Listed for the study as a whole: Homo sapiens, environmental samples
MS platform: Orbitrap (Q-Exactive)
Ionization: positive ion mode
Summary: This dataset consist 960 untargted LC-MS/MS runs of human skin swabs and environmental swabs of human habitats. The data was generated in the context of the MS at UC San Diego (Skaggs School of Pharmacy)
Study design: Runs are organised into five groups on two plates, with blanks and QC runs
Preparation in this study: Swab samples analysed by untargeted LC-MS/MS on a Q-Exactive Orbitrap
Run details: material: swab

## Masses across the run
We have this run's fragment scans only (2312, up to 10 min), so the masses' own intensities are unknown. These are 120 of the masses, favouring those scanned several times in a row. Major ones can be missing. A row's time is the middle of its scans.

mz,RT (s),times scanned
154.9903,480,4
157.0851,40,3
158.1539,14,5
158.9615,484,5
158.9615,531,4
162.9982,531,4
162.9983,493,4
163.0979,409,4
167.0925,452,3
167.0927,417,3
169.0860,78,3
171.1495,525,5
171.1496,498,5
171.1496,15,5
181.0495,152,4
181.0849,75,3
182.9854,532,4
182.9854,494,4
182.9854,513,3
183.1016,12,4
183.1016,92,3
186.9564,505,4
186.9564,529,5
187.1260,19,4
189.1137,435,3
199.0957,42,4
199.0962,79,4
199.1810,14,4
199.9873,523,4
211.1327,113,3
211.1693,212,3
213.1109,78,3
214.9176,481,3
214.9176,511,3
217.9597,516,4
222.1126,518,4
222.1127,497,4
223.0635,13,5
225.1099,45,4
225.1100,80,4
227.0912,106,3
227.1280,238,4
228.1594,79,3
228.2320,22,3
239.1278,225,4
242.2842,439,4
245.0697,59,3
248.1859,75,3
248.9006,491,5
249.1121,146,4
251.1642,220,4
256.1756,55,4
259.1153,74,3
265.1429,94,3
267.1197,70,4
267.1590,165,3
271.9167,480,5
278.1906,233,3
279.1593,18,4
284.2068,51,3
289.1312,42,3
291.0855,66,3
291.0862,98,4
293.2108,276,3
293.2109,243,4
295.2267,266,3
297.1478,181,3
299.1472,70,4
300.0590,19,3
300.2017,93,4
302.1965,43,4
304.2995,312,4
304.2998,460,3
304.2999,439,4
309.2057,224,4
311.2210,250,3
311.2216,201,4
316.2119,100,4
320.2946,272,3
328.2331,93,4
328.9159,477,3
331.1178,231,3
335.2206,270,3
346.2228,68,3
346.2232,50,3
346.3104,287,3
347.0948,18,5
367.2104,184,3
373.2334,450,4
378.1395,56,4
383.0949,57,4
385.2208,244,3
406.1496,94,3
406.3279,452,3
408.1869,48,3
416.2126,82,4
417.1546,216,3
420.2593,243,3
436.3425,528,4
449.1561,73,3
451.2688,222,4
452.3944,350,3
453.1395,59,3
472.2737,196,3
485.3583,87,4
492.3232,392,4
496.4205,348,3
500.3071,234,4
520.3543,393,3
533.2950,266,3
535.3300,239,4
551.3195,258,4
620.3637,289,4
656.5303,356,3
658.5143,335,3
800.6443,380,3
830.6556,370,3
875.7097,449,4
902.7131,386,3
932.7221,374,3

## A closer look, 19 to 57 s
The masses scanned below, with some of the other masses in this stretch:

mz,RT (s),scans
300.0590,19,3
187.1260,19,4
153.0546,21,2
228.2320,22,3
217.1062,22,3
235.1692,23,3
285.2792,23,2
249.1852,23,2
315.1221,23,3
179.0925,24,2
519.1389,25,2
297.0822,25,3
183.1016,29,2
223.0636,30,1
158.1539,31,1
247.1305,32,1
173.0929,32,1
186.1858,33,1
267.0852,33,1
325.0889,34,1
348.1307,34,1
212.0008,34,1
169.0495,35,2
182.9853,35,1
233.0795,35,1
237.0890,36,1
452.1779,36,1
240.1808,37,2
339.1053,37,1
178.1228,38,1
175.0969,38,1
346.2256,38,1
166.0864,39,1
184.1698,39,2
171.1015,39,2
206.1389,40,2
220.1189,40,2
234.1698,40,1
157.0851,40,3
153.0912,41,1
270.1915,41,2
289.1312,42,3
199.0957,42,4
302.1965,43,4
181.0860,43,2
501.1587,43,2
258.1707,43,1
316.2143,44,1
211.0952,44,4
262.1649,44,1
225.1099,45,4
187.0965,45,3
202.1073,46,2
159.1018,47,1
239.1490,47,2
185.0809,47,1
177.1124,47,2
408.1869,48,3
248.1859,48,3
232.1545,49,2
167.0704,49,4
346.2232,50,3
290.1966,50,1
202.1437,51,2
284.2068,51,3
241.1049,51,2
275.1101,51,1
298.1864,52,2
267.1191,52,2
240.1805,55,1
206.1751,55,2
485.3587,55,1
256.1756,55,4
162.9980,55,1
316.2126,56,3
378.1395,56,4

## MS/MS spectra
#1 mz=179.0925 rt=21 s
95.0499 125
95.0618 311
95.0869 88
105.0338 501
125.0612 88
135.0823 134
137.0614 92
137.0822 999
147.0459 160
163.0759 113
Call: Tentative composition C8H11N4O+. This scan alone may not settle the call.
Peak formulas, by exact mass: 137.0822 C6H9N4+ | 95.0499 C6H7O+

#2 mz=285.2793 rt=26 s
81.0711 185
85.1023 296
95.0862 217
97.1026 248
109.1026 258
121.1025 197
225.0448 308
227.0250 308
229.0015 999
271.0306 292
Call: Tentative composition C18H37O2+. Some main peaks are unassigned, so the spectrum may be mixed.

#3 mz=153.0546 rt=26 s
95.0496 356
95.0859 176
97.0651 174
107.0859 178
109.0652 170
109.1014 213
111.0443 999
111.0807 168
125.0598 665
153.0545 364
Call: Likely formula C8H8O3 ([M+H]+, ion C8H9O3+).
Peak formulas, by exact mass: 153.0545 C8H9O3+ precursor | 125.0598 C7H9O2+ | 111.0443 C6H7O2+ | 109.0652 C7H9O+ | 97.0651 C6H9O+ | 95.0496 C6H7O+

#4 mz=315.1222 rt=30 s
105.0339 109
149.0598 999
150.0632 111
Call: [M+H]+ of C18H18O5; probably Diethylene glycol dibenzoate, O=C(OCCOCCOC(=O)c1ccccc1)c1ccccc1 or a near isomer.
Peak formulas, by exact mass: 149.0598 C9H9O2+ | 105.0339 C7H5O+
Ranked candidates for C18H18O5 [M+H]+: Diethylene glycol dibenzoate, O=C(OCCOCCOC(=O)c1ccccc1)c1ccccc1, p=42% | other, p=58%

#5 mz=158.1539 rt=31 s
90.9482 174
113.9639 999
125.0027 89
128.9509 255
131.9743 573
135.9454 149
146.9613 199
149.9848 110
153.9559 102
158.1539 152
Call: Composition C9H20NO+; not identified further. This scan alone may not settle the call. Some main peaks are unassigned, so the spectrum may be mixed.

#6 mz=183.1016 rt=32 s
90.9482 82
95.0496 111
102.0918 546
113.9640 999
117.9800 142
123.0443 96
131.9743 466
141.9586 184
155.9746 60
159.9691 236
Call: Tentative composition C10H15O3+. Some main peaks are unassigned, so the spectrum may be mixed.

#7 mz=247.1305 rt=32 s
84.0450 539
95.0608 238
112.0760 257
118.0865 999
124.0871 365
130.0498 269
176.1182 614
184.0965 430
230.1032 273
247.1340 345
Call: Tentative composition C13H20NaO3+. This ion alone may not settle the call. Some main peaks are unassigned, so the spectrum may be mixed.

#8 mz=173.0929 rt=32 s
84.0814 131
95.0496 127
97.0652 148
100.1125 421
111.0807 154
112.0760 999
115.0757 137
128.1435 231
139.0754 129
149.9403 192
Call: Likely formula C7H12N2O3 ([M+H]+, ion C7H13N2O3+).
Peak formulas, by exact mass: 115.0757 C6H11O2+ | 112.0760 C6H10NO+ | 97.0652 C6H9O+ | 95.0496 C6H7O+ | 84.0814 C5H10N+

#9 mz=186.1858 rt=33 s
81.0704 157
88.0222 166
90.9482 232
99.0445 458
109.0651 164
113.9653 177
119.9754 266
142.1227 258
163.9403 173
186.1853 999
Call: Reads as inorganic or metal-containing ion. This scan alone may not settle the call.

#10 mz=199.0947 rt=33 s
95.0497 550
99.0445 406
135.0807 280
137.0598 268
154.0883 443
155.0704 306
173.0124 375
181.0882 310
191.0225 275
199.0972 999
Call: Likely formula C10H14O4 ([M+H]+, ion C10H15O4+).
Peak formulas, by exact mass: 199.0972 C10H15O4+ precursor | 155.0704 C8H11O3+ | 137.0598 C8H9O2+ | 135.0807 C9H11O+ | 99.0445 C5H7O2+ | 95.0497 C6H7O+

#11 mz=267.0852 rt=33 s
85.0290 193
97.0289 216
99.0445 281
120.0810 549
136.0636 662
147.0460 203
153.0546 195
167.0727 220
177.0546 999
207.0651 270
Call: Neutral losses: C2H4O2 to 207.0651. Small ions: 120.0810 C8H10N+, 99.0445 C5H7O2+, 97.0289 C5H5O2+, 85.0290 C4H5O2+.

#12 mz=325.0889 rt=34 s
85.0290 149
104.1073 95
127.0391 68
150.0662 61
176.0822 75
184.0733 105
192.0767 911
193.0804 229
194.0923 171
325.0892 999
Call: Tentative composition C13H18NaO8+. This scan alone may not settle the call.
Peak formulas, by exact mass: 325.0892 C13H18NaO8+ precursor | 127.0391 C6H7O3+ | 85.0290 C4H5O2+

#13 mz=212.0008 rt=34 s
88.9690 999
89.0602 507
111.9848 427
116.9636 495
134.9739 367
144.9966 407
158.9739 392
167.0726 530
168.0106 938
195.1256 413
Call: Likely iron adduct ion: FeC7H10NO3+.

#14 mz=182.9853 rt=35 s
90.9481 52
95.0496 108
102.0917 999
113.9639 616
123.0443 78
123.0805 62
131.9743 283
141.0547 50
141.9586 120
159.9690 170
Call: Likely iron adduct ion: FeC5H7N2O2+.

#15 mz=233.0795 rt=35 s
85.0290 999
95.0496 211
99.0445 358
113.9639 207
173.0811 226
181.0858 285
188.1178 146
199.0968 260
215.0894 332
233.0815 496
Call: Tentative composition C11H14NaO4+. This ion alone may not settle the call.
Peak formulas, by exact mass: 181.0858 C10H13O3+ | 173.0811 C8H13O4+ | 99.0445 C5H7O2+ | 95.0496 C6H7O+ | 85.0290 C4H5O2+

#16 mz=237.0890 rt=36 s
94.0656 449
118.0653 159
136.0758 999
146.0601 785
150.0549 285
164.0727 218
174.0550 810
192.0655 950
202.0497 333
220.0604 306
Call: Likely calcium adduct ion: CaC7H19NO5+.

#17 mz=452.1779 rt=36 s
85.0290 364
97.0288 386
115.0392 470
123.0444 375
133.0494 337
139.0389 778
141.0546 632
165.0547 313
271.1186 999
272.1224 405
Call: [M+NH4]+ of C18H26O12; a weak lead is COc1cc(OC2OC(COC3OCC(O)(CO)C3O)C(O)C(O)C2O)ccc1O or something close to it.
Peak formulas, by exact mass: 271.1186 C13H19O6+ | 165.0547 C9H9O3+ | 141.0546 C7H9O3+ | 139.0389 C7H7O3+ | 133.0494 C5H9O4+ | 123.0444 C7H7O2+ | 115.0392 C5H7O3+ | 97.0288 C5H5O2+ | 85.0290 C4H5O2+

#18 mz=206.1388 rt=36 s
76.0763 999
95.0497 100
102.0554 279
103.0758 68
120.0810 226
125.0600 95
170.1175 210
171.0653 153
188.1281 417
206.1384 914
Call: Likely Dexpanthenol, CC(C)(CO)C(O)C(=O)NCCCO (C9H19NO4, [M+H]+).
Peak formulas, by exact mass: 206.1384 C9H20NO4+ precursor | 188.1281 C9H18NO3+ | 170.1175 C9H16NO2+ | 125.0600 C7H9O2+ | 120.0810 C8H10N+ | 103.0758 C5H11O2+ | 102.0554 C4H8NO2+ | 95.0497 C6H7O+ | 76.0763 C3H10NO+
Ranked candidates for C9H19NO4 [M+H]+: Dexpanthenol, CC(C)(CO)C(O)C(=O)NCCCO, p=79% | other, p=21%

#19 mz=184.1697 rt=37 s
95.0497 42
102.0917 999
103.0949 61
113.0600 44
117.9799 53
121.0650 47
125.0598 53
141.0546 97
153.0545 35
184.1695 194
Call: Likely formula C11H21NO ([M+H]+, ion C11H22NO+).
Peak formulas, by exact mass: 184.1695 C11H22NO+ precursor | 102.0917 C5H12NO+ | 95.0497 C6H7O+

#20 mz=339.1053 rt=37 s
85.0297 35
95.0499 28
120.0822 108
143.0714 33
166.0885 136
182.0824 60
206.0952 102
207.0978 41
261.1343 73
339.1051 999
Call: Small ions: 95.0499 C6H7O+.

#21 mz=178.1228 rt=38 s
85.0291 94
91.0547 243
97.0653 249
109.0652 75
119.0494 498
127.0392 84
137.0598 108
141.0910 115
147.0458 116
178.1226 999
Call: Tentative composition C11H16NO+.
Peak formulas, by exact mass: 178.1226 C11H16NO+ precursor | 119.0494 C8H7O+ | 109.0652 C7H9O+ | 97.0653 C6H9O+ | 91.0547 C7H7+

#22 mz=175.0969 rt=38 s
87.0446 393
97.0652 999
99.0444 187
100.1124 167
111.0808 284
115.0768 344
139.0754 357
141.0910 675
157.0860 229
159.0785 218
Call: Composition C8H15O4+; not identified further.
Peak formulas, by exact mass: 157.0860 C8H13O3+ | 139.0754 C8H11O2+ | 111.0808 C7H11O+ | 99.0444 C5H7O2+ | 97.0652 C6H9O+ | 87.0446 C4H7O2+

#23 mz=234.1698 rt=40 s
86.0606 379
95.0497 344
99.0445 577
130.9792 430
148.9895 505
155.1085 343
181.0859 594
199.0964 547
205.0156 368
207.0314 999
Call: Tentative composition C11H24NO4+. Some main peaks are unassigned, so the spectrum may be mixed.

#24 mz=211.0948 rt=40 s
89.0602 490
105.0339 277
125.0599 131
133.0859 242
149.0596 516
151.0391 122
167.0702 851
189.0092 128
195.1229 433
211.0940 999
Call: Tentative composition C9H16NaO4+. This scan alone may not settle the call.

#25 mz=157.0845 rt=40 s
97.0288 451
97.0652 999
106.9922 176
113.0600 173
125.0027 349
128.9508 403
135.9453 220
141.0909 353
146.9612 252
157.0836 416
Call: Small ions: 113.0600 C6H9O2+, 97.0652 C6H9O+, 97.0288 C5H5O2+.

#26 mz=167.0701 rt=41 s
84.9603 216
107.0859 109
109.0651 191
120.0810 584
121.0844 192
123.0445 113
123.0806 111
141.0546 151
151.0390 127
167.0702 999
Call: Neutral losses: CO2 to 123.0806. Small ions: 141.0546 C7H9O3+, 123.0806 C8H11O+, 123.0445 C7H7O2+, 109.0651 C7H9O+, 107.0859 C8H11+.

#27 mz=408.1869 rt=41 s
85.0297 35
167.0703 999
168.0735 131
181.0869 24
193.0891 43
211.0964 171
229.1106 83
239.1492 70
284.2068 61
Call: [M+NH4]+ of C17H26O10; a weak lead is COc1cc(CC(O)CO)cc(OC)c1OC1OC(CO)C(O)C(O)C1O or something close to it.
Peak formulas, by exact mass: 239.1492 C10H23O6+ | 211.0964 C11H15O4+ | 167.0703 C9H11O3+

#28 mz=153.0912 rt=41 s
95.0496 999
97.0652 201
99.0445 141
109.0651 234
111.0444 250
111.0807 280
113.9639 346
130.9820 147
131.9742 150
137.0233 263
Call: Likely formula C9H12O2 ([M+H]+, ion C9H13O2+).
Peak formulas, by exact mass: 111.0807 C7H11O+ | 111.0444 C6H7O2+ | 109.0651 C7H9O+ | 99.0445 C5H7O2+ | 97.0652 C6H9O+ | 95.0496 C6H7O+

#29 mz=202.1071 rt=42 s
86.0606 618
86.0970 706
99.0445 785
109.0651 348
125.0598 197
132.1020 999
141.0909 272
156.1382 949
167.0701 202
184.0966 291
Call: [M+H]+ of C9H15NO4; best candidate, uncertain: 4-(4-oxopentanoylamino)butanoic acid, CC(=O)CCC(=O)NCCCC(=O)O.
Peak formulas, by exact mass: 184.0966 C9H14NO3+ | 167.0701 C9H11O3+ | 141.0909 C8H13O2+ | 132.1020 C6H14NO2+ | 125.0598 C7H9O2+ | 109.0651 C7H9O+ | 99.0445 C5H7O2+ | 86.0970 C5H12N+ | 86.0606 C4H8NO+
Ranked candidates for C9H15NO4 [M+H]+: 4-(4-oxopentanoylamino)butanoic acid, CC(=O)CCC(=O)NCCCC(=O)O, p=53% | other, p=47%

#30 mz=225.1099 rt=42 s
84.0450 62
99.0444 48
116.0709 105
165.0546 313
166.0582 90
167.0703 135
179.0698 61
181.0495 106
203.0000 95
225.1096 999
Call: Tentative composition C10H18NaO4+. This scan alone may not settle the call.

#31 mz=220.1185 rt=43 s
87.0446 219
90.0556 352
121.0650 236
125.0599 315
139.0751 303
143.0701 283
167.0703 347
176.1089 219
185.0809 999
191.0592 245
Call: Tentative composition C9H18NO5+.
Peak formulas, by exact mass: 185.0809 C9H13O4+ | 167.0703 C9H11O3+ | 143.0701 C7H11O3+ | 139.0751 C8H11O2+ | 125.0599 C7H9O2+ | 121.0650 C8H9O+ | 90.0556 C3H8NO2+ | 87.0446 C4H7O2+

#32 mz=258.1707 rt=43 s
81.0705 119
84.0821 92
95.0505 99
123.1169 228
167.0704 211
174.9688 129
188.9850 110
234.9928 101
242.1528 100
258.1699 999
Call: Tentative composition C13H24NO4+. This scan alone may not settle the call.

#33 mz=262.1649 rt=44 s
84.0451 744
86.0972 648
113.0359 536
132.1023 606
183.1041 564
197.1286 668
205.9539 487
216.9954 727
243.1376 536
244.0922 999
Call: Tentative composition C12H24NO5+. This scan alone may not settle the call.

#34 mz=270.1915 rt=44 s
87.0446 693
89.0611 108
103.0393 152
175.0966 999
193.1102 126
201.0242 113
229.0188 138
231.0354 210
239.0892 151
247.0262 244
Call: Likely formula C11H24O6 ([M+NH4]+, ion C11H28NO6+). This scan alone may not settle the call.
Peak formulas, by exact mass: 175.0966 C8H15O4+ | 103.0393 C4H7O3+ | 87.0446 C4H7O2+

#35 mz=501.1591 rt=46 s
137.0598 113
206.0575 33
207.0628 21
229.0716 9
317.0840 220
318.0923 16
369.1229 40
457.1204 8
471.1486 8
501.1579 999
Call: [M+Na]+ of C20H30O13; a weak lead is COc1cc(OC)c(OC2OC(COC3OCC(O)(CO)C3O)C(O)C(O)C2O)c(OC)c1 or something close to it.
Peak formulas, by exact mass: 501.1579 C20H30NaO13+ precursor | 317.0840 C11H18NaO9+ | 207.0628 C9H12NaO4+ | 206.0575 C11H10O4+• | 137.0598 C8H9O2+

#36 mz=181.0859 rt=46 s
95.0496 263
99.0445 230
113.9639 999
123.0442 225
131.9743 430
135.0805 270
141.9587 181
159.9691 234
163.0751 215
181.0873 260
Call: Tentative composition C10H13O3+.

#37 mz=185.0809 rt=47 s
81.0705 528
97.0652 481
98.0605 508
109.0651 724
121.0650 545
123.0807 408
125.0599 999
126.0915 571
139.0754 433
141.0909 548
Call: Comes out with scan 29, and the two masses fit one molecule, C9H15NO4, as [M+H]+ there and [M+H-NH3]+ here. That would make the ion C9H13O4+.
Peak formulas, by exact mass: 141.0909 C8H13O2+ | 139.0754 C8H11O2+ | 125.0599 C7H9O2+ | 123.0807 C8H11O+ | 121.0650 C8H9O+ | 109.0651 C7H9O+ | 97.0652 C6H9O+ | 81.0705 C6H9+

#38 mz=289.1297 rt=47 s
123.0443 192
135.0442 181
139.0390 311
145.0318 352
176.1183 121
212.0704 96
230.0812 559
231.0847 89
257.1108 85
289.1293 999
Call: Tentative composition C14H17N4O3+.
Peak formulas, by exact mass: 289.1293 C14H17N4O3+ precursor | 230.0812 C13H12NO3+ | 212.0704 C13H10NO2+ | 176.1183 C10H14N3+ | 139.0390 C7H7O3+ | 135.0442 C8H7O2+ | 123.0443 C7H7O2+

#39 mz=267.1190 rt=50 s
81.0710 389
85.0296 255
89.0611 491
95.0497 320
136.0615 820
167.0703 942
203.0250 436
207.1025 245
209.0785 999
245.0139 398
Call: Small ions: 95.0497 C6H7O+.

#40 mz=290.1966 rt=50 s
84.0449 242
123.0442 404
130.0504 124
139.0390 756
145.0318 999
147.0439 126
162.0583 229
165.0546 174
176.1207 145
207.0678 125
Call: Tentative composition C14H28NO5+. This spectrum alone may not be enough to confirm it.
Peak formulas, by exact mass: 176.1207 C12H16O+• | 147.0439 C9H7O2+ | 139.0390 C7H7O3+ | 123.0442 C7H7O2+

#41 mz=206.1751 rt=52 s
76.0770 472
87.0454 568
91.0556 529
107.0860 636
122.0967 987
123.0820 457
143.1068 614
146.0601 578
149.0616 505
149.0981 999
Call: Tentative composition C10H24NO3+.

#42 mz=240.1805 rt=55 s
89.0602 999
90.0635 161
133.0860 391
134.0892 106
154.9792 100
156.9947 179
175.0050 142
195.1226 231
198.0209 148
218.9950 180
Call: Tentative composition C10H26NO5+. Some main peaks are unassigned, so the spectrum may be mixed.

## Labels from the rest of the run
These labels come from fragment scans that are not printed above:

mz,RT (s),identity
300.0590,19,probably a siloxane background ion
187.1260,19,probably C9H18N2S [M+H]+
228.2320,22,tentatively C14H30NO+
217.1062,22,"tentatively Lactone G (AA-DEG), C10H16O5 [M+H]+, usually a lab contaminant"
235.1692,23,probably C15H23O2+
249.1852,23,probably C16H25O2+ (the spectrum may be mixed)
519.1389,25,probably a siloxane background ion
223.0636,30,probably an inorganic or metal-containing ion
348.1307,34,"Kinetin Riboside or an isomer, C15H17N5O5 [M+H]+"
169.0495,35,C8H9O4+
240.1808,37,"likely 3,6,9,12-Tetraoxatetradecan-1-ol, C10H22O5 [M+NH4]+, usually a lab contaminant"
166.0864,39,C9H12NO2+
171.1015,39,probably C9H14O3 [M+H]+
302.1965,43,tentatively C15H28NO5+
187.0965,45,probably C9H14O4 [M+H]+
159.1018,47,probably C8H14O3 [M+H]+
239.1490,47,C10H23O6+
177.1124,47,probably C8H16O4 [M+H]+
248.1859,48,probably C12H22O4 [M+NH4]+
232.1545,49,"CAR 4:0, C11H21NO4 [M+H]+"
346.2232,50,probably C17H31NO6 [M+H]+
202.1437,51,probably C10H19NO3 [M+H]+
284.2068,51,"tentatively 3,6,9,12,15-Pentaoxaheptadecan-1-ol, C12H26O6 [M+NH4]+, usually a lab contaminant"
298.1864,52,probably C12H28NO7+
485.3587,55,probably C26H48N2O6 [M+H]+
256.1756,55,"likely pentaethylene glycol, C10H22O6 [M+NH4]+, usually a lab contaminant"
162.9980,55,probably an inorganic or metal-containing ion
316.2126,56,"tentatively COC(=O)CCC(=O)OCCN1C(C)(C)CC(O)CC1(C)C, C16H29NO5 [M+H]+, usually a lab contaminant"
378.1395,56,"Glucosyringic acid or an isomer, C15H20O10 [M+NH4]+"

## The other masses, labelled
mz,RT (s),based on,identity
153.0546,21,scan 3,probably C8H8O3 [M+H]+
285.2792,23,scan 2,tentatively C18H37O2+ (the spectrum may be mixed)
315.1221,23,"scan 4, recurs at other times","likely Diethylene glycol dibenzoate or an isomer, C18H18O5 [M+H]+, usually a lab contaminant (perhaps background, or a peak's tail)"
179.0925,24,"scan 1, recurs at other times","tentatively C8H11N4O+ (perhaps background, or a peak's tail)"
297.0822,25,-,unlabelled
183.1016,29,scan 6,tentatively C10H15O3+ (the spectrum may be mixed)
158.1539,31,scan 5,probably C9H20NO+ (the spectrum may be mixed)
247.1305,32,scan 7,tentatively C13H20NaO3+ (the spectrum may be mixed)
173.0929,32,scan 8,probably C7H12N2O3 [M+H]+
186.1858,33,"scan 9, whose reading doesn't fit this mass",unlabelled
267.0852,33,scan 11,unlabelled
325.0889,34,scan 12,tentatively C13H18NaO8+
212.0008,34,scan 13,probably an iron adduct ion
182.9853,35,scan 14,probably an iron adduct ion
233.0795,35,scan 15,tentatively C11H14NaO4+
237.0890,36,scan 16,probably a calcium adduct ion
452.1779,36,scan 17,"tentatively COc1cc(OC2OC(COC3OCC(O)(CO)C3O)C(O)C(O)C2O)ccc1O or an isomer, C18H26O12 [M+NH4]+"
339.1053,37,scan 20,unlabelled
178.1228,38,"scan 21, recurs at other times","tentatively C11H16NO+ (perhaps background, or a peak's tail)"
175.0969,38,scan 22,C8H15O4+
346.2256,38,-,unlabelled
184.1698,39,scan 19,probably C11H21NO [M+H]+
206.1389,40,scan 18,"likely Dexpanthenol, C9H19NO4 [M+H]+"
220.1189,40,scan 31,tentatively C9H18NO5+
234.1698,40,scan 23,tentatively C11H24NO4+ (the spectrum may be mixed)
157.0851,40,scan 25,unlabelled
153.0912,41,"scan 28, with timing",probably [M+H-H2O]+ of the molecule that gives 171.1015 (C9H14O3)
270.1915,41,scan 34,probably C11H24O6 [M+NH4]+
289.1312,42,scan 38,tentatively C14H17N4O3+
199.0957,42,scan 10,probably C10H14O4 [M+H]+
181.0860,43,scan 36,tentatively C10H13O3+
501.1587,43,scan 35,"tentatively COc1cc(OC)c(OC2OC(COC3OCC(O)(CO)C3O)C(O)C(O)C2O)c(OC)c1 or an isomer, C20H30O13 [M+Na]+"
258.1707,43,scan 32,tentatively C13H24NO4+
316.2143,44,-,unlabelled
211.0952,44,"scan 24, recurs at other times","tentatively C9H16NaO4+ (perhaps background, or a peak's tail)"
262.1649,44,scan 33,tentatively C12H24NO5+
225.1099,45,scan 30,tentatively C10H18NaO4+
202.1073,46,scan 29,"tentatively 4-(4-oxopentanoylamino)butanoic acid, C9H15NO4 [M+H]+"
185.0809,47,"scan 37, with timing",probably [M+H-NH3]+ of the molecule that gives 202.1073 (tentatively 4-(4-oxopentanoylamino)butanoic acid)
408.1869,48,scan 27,"tentatively COc1cc(CC(O)CO)cc(OC)c1OC1OC(CO)C(O)C(O)C1O or an isomer, C17H26O10 [M+NH4]+"
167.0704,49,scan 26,unlabelled
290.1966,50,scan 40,tentatively C14H28NO5+
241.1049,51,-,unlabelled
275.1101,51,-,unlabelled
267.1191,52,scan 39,unlabelled
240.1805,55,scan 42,tentatively C10H26NO5+ (the spectrum may be mixed)
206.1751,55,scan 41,tentatively C10H24NO3+

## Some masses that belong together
- At 39 s, 2 masses probably come from one molecule, C9H14O3: 171.1015 [M+H]+ and 153.0912 [M+H-H2O]+.
- At 46 s, 2 masses probably come from one molecule, tentatively 4-(4-oxopentanoylamino)butanoic acid (C9H15NO4): 202.1073 [M+H]+ and 185.0809 [M+H-NH3]+.